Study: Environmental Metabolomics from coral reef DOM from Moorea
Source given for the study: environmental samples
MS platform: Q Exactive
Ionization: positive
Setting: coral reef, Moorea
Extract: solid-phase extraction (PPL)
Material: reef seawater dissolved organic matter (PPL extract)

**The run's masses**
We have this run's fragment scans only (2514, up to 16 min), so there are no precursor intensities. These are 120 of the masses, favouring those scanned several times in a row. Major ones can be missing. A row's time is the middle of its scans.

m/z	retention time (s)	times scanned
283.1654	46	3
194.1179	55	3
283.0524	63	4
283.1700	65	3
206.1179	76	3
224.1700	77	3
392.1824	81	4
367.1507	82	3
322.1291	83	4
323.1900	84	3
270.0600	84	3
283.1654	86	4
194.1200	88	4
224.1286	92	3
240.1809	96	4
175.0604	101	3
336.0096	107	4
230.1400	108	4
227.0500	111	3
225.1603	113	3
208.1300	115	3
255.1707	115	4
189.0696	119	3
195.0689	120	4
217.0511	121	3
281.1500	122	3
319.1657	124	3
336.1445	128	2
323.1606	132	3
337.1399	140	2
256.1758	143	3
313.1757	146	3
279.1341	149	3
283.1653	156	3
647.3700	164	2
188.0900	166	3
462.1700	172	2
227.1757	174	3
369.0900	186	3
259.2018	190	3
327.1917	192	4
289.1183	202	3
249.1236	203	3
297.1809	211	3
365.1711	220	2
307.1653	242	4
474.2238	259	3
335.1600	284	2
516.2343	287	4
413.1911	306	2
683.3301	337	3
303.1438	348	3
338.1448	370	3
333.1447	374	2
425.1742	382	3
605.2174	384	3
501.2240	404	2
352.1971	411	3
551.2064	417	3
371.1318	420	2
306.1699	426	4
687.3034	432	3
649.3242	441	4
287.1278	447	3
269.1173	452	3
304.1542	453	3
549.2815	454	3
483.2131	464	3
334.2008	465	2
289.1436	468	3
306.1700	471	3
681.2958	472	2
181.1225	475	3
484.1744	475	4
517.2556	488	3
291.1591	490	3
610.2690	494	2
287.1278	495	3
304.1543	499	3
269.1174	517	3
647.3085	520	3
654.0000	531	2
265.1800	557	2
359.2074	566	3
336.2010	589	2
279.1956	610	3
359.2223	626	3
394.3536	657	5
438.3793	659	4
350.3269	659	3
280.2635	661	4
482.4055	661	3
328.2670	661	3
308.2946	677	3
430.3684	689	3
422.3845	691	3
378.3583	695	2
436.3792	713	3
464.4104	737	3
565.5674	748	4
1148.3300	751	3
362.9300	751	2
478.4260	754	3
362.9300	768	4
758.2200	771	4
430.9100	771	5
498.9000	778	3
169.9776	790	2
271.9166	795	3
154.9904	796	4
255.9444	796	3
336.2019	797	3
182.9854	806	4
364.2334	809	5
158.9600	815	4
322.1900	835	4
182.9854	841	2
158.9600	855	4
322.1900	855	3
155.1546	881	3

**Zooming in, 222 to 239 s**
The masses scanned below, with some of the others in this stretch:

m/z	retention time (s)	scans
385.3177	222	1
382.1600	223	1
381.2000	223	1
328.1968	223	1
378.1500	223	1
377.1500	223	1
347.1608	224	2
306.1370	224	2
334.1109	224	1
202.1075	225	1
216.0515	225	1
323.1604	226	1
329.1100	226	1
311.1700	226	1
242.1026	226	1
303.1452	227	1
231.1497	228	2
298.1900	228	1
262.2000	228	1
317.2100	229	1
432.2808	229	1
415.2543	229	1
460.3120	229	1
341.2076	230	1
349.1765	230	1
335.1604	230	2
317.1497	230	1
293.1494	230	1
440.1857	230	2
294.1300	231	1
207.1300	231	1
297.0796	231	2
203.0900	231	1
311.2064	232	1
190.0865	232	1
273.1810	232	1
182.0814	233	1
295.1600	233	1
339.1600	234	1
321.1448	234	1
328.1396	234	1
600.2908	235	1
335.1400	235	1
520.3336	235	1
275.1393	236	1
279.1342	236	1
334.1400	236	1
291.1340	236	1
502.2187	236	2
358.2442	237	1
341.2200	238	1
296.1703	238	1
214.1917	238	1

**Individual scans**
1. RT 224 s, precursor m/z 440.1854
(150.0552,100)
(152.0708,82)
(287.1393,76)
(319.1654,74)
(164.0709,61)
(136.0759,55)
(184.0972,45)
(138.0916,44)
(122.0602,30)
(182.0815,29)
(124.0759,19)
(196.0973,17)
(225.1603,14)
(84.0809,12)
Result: Likely formula C20H29N3O6S ([M+H]+, ion C20H30N3O6S+).
Annotated peaks: 84.0809: C5H10N+; 122.0602: C7H8NO+; 124.0759: C7H10NO+; 136.0759: C8H10NO+; 138.0916: C8H12NO+; 150.0552: C8H8NO2+; 152.0708: C8H10NO2+; 164.0709: C9H10NO2+; 182.0815: C9H12NO3+; 184.0972: C9H14NO3+; 196.0973: C10H14NO3+; 225.1603: C12H21N2O2+; 287.1393: C16H19N2O3+ loss of C4H11NO3S; 319.1654: C17H23N2O4+ loss of C3H7NO2S

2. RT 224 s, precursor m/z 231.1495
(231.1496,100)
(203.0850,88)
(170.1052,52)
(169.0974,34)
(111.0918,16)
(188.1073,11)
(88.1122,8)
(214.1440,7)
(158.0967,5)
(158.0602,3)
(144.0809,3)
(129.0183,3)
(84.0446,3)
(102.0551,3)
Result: Ion formula probably C14H19N2O+. The call may need more than this one scan. Much of the strong signal is not assigned to this ion.

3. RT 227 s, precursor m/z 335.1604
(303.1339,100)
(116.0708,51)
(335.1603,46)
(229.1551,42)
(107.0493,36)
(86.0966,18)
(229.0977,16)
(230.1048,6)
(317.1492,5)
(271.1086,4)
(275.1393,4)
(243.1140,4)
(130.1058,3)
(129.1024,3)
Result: Ion formula probably C17H23N2O5+.
Annotated peaks: 86.0966: C5H12N+; 107.0493: C7H7O+; 116.0708: C5H10NO2+; 229.0977: C13H13N2O2+ loss of C4H10O3; 271.1086: C15H15N2O3+; 303.1339: C16H19N2O4+ loss of CH4O; 317.1492: C17H21N2O4+ loss of H2O; 335.1603: C17H23N2O5+ precursor

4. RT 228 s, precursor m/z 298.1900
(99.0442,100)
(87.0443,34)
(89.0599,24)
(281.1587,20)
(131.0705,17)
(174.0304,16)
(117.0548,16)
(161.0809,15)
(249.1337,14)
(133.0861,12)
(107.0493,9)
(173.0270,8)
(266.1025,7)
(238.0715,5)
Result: Low-mass fragments fit 133.0861 C6H13O3+, 107.0493 C7H7O+, 89.0599 C4H9O2+, 87.0443 C4H7O2+. Often a marker: 89.0599 (polyethylene glycol unit); isomers are possible.

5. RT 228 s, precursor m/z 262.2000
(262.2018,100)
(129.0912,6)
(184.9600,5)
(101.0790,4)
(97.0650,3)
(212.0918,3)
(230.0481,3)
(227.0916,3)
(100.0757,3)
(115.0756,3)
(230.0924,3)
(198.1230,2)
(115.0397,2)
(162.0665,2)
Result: Low-mass fragments fit 129.0912 C7H13O2+, 115.0756 C6H11O2+, 100.0757 C5H10NO+.

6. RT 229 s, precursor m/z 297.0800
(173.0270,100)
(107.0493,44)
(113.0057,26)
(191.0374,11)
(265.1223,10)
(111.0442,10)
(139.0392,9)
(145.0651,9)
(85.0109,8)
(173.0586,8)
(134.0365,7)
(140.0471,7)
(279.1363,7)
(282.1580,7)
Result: Formula candidates: C14H17O5S+, score 0.11. Low-mass fragments fit 139.0392 C7H7O3+, 111.0442 C6H7O2+, 107.0493 C7H7O+.

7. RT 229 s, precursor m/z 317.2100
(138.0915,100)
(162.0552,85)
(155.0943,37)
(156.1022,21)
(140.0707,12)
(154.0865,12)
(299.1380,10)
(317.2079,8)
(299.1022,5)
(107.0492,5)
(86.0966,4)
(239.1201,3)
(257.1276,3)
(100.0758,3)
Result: Low-mass fragments fit 138.0915 C8H12NO+.

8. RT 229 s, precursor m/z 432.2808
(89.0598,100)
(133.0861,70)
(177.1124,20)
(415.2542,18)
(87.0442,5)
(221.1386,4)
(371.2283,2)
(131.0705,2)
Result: Likely Nonaethylene glycol, OCCOCCOCCOCCOCCOCCOCCOCCOCCO (C18H38O10, [M+NH4]+).
Candidates for C18H38O10 [M+NH4]+, with the chance of each: Nonaethylene glycol, OCCOCCOCCOCCOCCOCCOCCOCCOCCO 0.88; none of these 0.12
Annotated peaks: 87.0442: C4H7O2+; 89.0598: C4H9O2+; 133.0861: C6H13O3+; 177.1124: C8H17O4+; 415.2542: C18H39O10+ loss of NH3

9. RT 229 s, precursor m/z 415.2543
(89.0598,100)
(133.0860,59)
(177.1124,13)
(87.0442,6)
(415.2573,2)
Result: Appears at about the same time as scan 8, and the two masses fit one molecule, C18H38O10, as [M+NH4]+ there and [M+H]+ here. Tentative: Nonaethylene glycol (C18H38O10, [M+H]+), OCCOCCOCCOCCOCCOCCOCCOCCOCCO, or a close isomer.
Annotated peaks: 87.0442: C4H7O2+; 89.0598: C4H9O2+; 133.0860: C6H13O3+; 177.1124: C8H17O4+; 415.2573: C18H39O10+ precursor

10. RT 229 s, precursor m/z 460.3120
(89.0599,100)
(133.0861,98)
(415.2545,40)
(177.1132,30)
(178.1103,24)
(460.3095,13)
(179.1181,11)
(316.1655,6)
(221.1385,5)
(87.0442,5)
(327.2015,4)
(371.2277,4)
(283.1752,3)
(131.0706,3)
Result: [M+NH4]+ of C20H42O10; best candidate, uncertain: PEG-10EO, CCOCCOCCOCCOCCOCCOCCOCCOCCOCCO.
Candidates for C20H42O10 [M+NH4]+, with the chance of each: PEG-10EO, CCOCCOCCOCCOCCOCCOCCOCCOCCOCCO 0.54; none of these 0.46
Annotated peaks: 87.0442: C4H7O2+; 89.0599: C4H9O2+; 133.0861: C6H13O3+; 177.1132: C8H17O4+; 221.1385: C10H21O5+; 327.2015: C14H31O8+ loss of C6H15NO2; 415.2545: C18H39O10+ loss of C2H7N; 460.3095: C20H46NO10+ precursor

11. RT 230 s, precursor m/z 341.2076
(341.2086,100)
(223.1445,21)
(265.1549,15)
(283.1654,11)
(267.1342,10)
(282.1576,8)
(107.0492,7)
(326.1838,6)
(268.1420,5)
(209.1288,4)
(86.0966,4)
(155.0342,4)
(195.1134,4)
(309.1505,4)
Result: Formula candidates: C17H29N2O5+, score 0.24. Low-mass fragments fit 155.0342 C7H7O4+, 107.0492 C7H7O+, 86.0966 C5H12N+. Often a marker: 86.0966 (leucine or isoleucine immonium); isomers are possible.

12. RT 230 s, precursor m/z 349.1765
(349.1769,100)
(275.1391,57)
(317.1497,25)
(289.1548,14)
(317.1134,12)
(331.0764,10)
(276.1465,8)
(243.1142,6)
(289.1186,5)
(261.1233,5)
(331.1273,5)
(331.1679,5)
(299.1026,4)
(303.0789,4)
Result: Ion formula probably C18H25N2O5+.
Annotated peaks: 261.1233: C14H17N2O3+ loss of C4H8O2; 275.1391: C15H19N2O3+ loss of C3H6O2; 276.1465: C15H20N2O3+•; 289.1186: C15H17N2O4+ loss of C3H8O; 289.1548: C16H21N2O3+ loss of C2H4O2; 317.1497: C17H21N2O4+ loss of CH4O; 349.1769: C18H25N2O5+ precursor

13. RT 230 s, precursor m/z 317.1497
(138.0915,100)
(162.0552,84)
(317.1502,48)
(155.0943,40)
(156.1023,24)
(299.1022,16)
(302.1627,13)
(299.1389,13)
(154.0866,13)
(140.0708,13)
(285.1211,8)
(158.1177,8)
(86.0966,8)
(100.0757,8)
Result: Ion formula C17H21N2O4+; adduct and structure open.
Annotated peaks: 86.0966: C5H12N+; 100.0757: C5H10NO+; 138.0915: C8H12NO+ loss of C9H9NO3; 140.0708: C7H10NO2+ loss of C10H11NO2; 154.0866: C8H12NO2+ loss of C9H9NO2; 156.1023: C8H14NO2+ loss of C9H7NO2; 158.1177: C8H16NO2+ loss of C9H5NO2; 162.0552: C9H8NO2+ loss of C8H13NO2; 299.1389: C17H19N2O3+ loss of H2O; 317.1502: C17H21N2O4+ precursor

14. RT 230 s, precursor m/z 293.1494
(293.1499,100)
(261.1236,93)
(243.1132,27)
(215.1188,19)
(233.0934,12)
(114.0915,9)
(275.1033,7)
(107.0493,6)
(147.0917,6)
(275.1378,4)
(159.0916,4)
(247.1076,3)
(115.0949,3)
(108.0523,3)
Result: Ion formula C15H21N2O4+; adduct and structure open.
Annotated peaks: 107.0493: C7H7O+ loss of C8H14N2O3; 114.0915: C6H12NO+ loss of C9H9NO3; 147.0917: C9H11N2+ loss of C6H10O4; 159.0916: C10H11N2+ loss of C5H10O4; 215.1188: C13H15N2O+ loss of C2H6O3; 233.0934: C12H13N2O3+ loss of C3H8O; 243.1132: C14H15N2O2+; 261.1236: C14H17N2O3+ loss of CH4O; 293.1499: C15H21N2O4+ precursor

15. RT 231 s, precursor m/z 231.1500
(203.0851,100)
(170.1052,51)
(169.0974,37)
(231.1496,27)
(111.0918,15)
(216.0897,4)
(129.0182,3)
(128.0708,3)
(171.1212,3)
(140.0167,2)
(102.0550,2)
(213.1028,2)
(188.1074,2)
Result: Low-mass fragments fit 111.0918 C6H11N2+.

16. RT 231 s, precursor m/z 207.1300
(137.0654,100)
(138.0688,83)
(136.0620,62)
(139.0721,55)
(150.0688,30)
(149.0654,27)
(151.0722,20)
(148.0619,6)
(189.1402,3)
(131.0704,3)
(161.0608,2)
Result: No annotation.

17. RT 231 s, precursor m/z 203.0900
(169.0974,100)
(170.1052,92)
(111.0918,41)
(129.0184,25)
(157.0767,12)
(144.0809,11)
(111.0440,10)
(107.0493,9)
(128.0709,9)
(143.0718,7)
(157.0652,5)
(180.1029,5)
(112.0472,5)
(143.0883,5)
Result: Low-mass fragments fit 128.0709 C6H10NO2+, 111.0918 C6H11N2+, 111.0440 C6H7O2+.

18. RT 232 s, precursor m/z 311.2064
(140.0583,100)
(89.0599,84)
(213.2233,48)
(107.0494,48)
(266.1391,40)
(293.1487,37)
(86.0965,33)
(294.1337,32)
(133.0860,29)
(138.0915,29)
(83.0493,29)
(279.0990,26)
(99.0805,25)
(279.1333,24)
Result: Low-mass fragments fit 138.0915 C8H12NO+, 133.0860 C6H13O3+, 107.0494 C7H7O+, 99.0805 C6H11O+, 89.0599 C4H9O2+, 86.0965 C5H12N+, 83.0493 C5H7O+. Often a marker: 133.0860 (polyethylene glycol unit), 89.0599 (polyethylene glycol unit), 86.0965 (leucine or isoleucine immonium); isomers are possible.

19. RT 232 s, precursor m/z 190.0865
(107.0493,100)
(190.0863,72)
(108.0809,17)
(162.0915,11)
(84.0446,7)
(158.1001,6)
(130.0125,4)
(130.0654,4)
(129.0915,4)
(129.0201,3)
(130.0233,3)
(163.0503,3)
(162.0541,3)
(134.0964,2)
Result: Likely formula C11H11NO2 ([M+H]+, ion C11H12NO2+).
Annotated peaks: 84.0446: C4H6NO+ loss of C7H6O; 107.0493: C7H7O+ loss of C4H5NO; 108.0809: C7H10N+ loss of C4H2O2; 130.0654: C9H8N+ loss of C2H4O2; 162.0915: C10H12NO+ loss of CO; 190.0863: C11H12NO2+ precursor

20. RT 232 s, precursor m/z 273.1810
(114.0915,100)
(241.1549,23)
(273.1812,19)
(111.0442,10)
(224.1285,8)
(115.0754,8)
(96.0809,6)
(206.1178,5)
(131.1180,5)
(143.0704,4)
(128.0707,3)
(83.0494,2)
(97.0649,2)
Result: Likely formula C13H24N2O4 ([M+H]+, ion C13H25N2O4+).
Candidates for C13H24N2O4 [M+H]+, with the chance of each: NC(=O)CCCCCNC(=O)CCCCCC(=O)O (in silico) 0.07; COC(=O)CCCCC(=O)NCCCCCC(N)=O (in silico) 0.05; none of these 0.88
Annotated peaks: 96.0809: C6H10N+ loss of C7H15NO4; 111.0442: C6H7O2+ loss of C7H18N2O2; 114.0915: C6H12NO+ loss of C7H13NO3; 115.0754: C6H11O2+ loss of C7H14N2O2; 131.1180: C6H15N2O+ loss of C7H10O3; 206.1178: C12H16NO2+; 224.1285: C12H18NO3+; 241.1549: C12H21N2O3+ loss of CH4O; 273.1812: C13H25N2O4+ precursor

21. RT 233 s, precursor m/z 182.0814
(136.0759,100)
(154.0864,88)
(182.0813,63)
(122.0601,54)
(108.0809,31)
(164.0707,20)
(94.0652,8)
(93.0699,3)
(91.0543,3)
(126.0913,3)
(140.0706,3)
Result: Ion formula C9H12NO3+; adduct and structure open.
Annotated peaks: 94.0652: C6H8N+ loss of C3H4O3; 108.0809: C7H10N+ loss of C2H2O3; 122.0601: C7H8NO+ loss of C2H4O2; 136.0759: C8H10NO+ loss of CH2O2; 154.0864: C8H12NO2+ loss of CO; 164.0707: C9H10NO2+ loss of H2O; 182.0813: C9H12NO3+ precursor

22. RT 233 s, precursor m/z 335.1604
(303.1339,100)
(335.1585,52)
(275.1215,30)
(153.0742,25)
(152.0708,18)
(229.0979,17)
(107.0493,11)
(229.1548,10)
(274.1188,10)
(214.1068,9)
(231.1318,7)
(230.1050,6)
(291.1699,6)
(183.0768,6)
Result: Precursor loses CH4O to 303.1339. Low-mass fragments fit 152.0708 C8H10NO2+, 107.0493 C7H7O+.

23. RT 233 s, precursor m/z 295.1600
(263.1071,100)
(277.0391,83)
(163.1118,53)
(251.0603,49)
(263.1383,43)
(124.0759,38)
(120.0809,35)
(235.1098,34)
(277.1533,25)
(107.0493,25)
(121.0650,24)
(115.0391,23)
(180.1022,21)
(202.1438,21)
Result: Low-mass fragments fit 124.0759 C7H10NO+, 120.0809 C8H10N+. Often a marker: 120.0809 (phenylalanine immonium); isomers are possible.

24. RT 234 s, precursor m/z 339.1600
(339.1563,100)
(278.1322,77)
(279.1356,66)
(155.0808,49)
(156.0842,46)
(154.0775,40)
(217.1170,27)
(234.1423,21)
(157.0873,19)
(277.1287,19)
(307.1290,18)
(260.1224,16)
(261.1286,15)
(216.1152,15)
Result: No confident match or formula.

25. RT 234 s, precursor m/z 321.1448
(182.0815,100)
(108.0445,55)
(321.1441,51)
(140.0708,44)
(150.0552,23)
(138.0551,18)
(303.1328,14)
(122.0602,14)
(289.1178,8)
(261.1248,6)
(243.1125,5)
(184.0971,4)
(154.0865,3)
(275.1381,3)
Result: Ion formula C16H21N2O5+; adduct and structure open.
Annotated peaks: 108.0445: C6H6NO+; 122.0602: C7H8NO+ loss of C9H13NO4; 138.0551: C7H8NO2+ loss of C9H13NO3; 140.0708: C7H10NO2+ loss of C9H11NO3; 150.0552: C8H8NO2+ loss of C8H13NO3; 182.0815: C9H12NO3+ loss of C7H9NO2; 184.0971: C9H14NO3+ loss of C7H7NO2; 243.1125: C14H15N2O2+ loss of C2H6O3; 261.1248: C14H17N2O3+ loss of C2H4O2; 289.1178: C15H17N2O4+ loss of CH4O; 321.1441: C16H21N2O5+ precursor

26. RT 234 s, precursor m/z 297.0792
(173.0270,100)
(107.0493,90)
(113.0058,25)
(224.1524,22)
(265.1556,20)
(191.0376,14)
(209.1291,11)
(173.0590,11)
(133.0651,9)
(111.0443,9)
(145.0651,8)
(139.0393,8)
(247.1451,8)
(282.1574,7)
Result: Formula candidates: C14H17O5S+, score 0.52. Top candidate: [M+H]+ of C14H16O5S. Assuming C14H17O5S+: fragments: 191.0376 C7H11O4S+, 173.0590 C11H9O2+, 173.0270 C7H9O3S+, 145.0651 C10H9O+, 139.0393 C7H7O3+, 133.0651 C9H9O+, 113.0058 C5H5OS+, 111.0443 C6H7O2+, 107.0493 C7H7O+.

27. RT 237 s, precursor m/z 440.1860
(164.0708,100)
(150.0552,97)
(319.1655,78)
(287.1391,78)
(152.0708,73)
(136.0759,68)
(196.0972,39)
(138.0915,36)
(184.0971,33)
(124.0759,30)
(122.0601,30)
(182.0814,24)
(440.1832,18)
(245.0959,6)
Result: Likely formula C20H29N3O6S ([M+H]+, ion C20H30N3O6S+).
Annotated peaks: 122.0601: C7H8NO+; 124.0759: C7H10NO+; 136.0759: C8H10NO+; 138.0915: C8H12NO+; 150.0552: C8H8NO2+; 152.0708: C8H10NO2+; 164.0708: C9H10NO2+; 182.0814: C9H12NO3+; 184.0971: C9H14NO3+; 196.0972: C10H14NO3+; 287.1391: C16H19N2O3+ loss of C4H11NO3S; 319.1655: C17H23N2O4+ loss of C3H7NO2S; 440.1832: C20H30N3O6S+ precursor

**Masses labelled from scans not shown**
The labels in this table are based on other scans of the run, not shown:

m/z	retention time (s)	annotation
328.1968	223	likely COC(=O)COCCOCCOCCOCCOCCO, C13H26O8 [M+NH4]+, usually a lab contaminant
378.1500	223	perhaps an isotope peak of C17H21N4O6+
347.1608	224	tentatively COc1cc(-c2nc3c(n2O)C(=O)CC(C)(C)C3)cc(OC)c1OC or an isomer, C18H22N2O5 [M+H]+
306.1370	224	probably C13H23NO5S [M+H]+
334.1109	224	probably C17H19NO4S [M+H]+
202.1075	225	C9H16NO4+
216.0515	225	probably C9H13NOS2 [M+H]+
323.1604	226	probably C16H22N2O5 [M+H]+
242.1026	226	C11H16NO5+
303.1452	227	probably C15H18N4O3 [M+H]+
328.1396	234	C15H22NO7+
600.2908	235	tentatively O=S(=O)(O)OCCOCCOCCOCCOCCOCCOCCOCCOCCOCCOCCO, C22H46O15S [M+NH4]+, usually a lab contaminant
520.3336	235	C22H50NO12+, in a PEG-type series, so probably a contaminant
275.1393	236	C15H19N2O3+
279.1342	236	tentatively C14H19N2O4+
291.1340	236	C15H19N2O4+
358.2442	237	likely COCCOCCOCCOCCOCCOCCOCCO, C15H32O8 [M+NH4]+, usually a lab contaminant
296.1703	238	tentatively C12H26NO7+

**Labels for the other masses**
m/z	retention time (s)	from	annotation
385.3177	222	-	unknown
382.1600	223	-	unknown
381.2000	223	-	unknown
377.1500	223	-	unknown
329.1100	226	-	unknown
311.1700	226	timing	probably [M+H]+ of the molecule that gives 328.1968 (likely COC(=O)COCCOCCOCCOCCOCCO), usually a lab contaminant
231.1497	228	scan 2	tentatively C14H19N2O+ (the spectrum may be mixed)
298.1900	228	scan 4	unknown
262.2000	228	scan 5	unknown
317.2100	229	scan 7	unknown
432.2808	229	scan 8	likely Nonaethylene glycol, C18H38O10 [M+NH4]+, usually a lab contaminant
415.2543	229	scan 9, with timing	probably [M+H]+ of the molecule that gives 432.2808 (likely Nonaethylene glycol), usually a lab contaminant
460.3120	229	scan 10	tentatively PEG-10EO, C20H42O10 [M+NH4]+, usually a lab contaminant
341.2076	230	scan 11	unknown
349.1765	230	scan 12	tentatively C18H25N2O5+
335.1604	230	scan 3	tentatively C17H23N2O5+
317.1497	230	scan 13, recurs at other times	C17H21N2O4+ (perhaps background, or a peak's tail)
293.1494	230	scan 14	C15H21N2O4+
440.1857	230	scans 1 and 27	probably C20H29N3O6S [M+H]+
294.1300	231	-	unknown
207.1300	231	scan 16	unknown
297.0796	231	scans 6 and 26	unknown
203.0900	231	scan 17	unknown
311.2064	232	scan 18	unknown
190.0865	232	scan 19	probably C11H11NO2 [M+H]+
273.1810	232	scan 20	probably C13H24N2O4 [M+H]+
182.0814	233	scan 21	C9H12NO3+
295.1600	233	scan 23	unknown
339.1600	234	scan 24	unknown
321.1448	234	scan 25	C16H21N2O5+
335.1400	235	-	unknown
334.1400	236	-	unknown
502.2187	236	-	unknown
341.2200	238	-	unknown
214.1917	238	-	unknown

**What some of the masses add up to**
- At 223 s, 2 masses probably come from one molecule, likely COC(=O)COCCOCCOCCOCCOCCO (C13H26O8), usually a lab contaminant: 328.1968 [M+NH4]+ and 311.1700 [M+H]+.
- At 229 s, 2 masses probably come from one molecule, likely Nonaethylene glycol (C18H38O10), usually a lab contaminant: 432.2808 [M+NH4]+ and 415.2543 [M+H]+.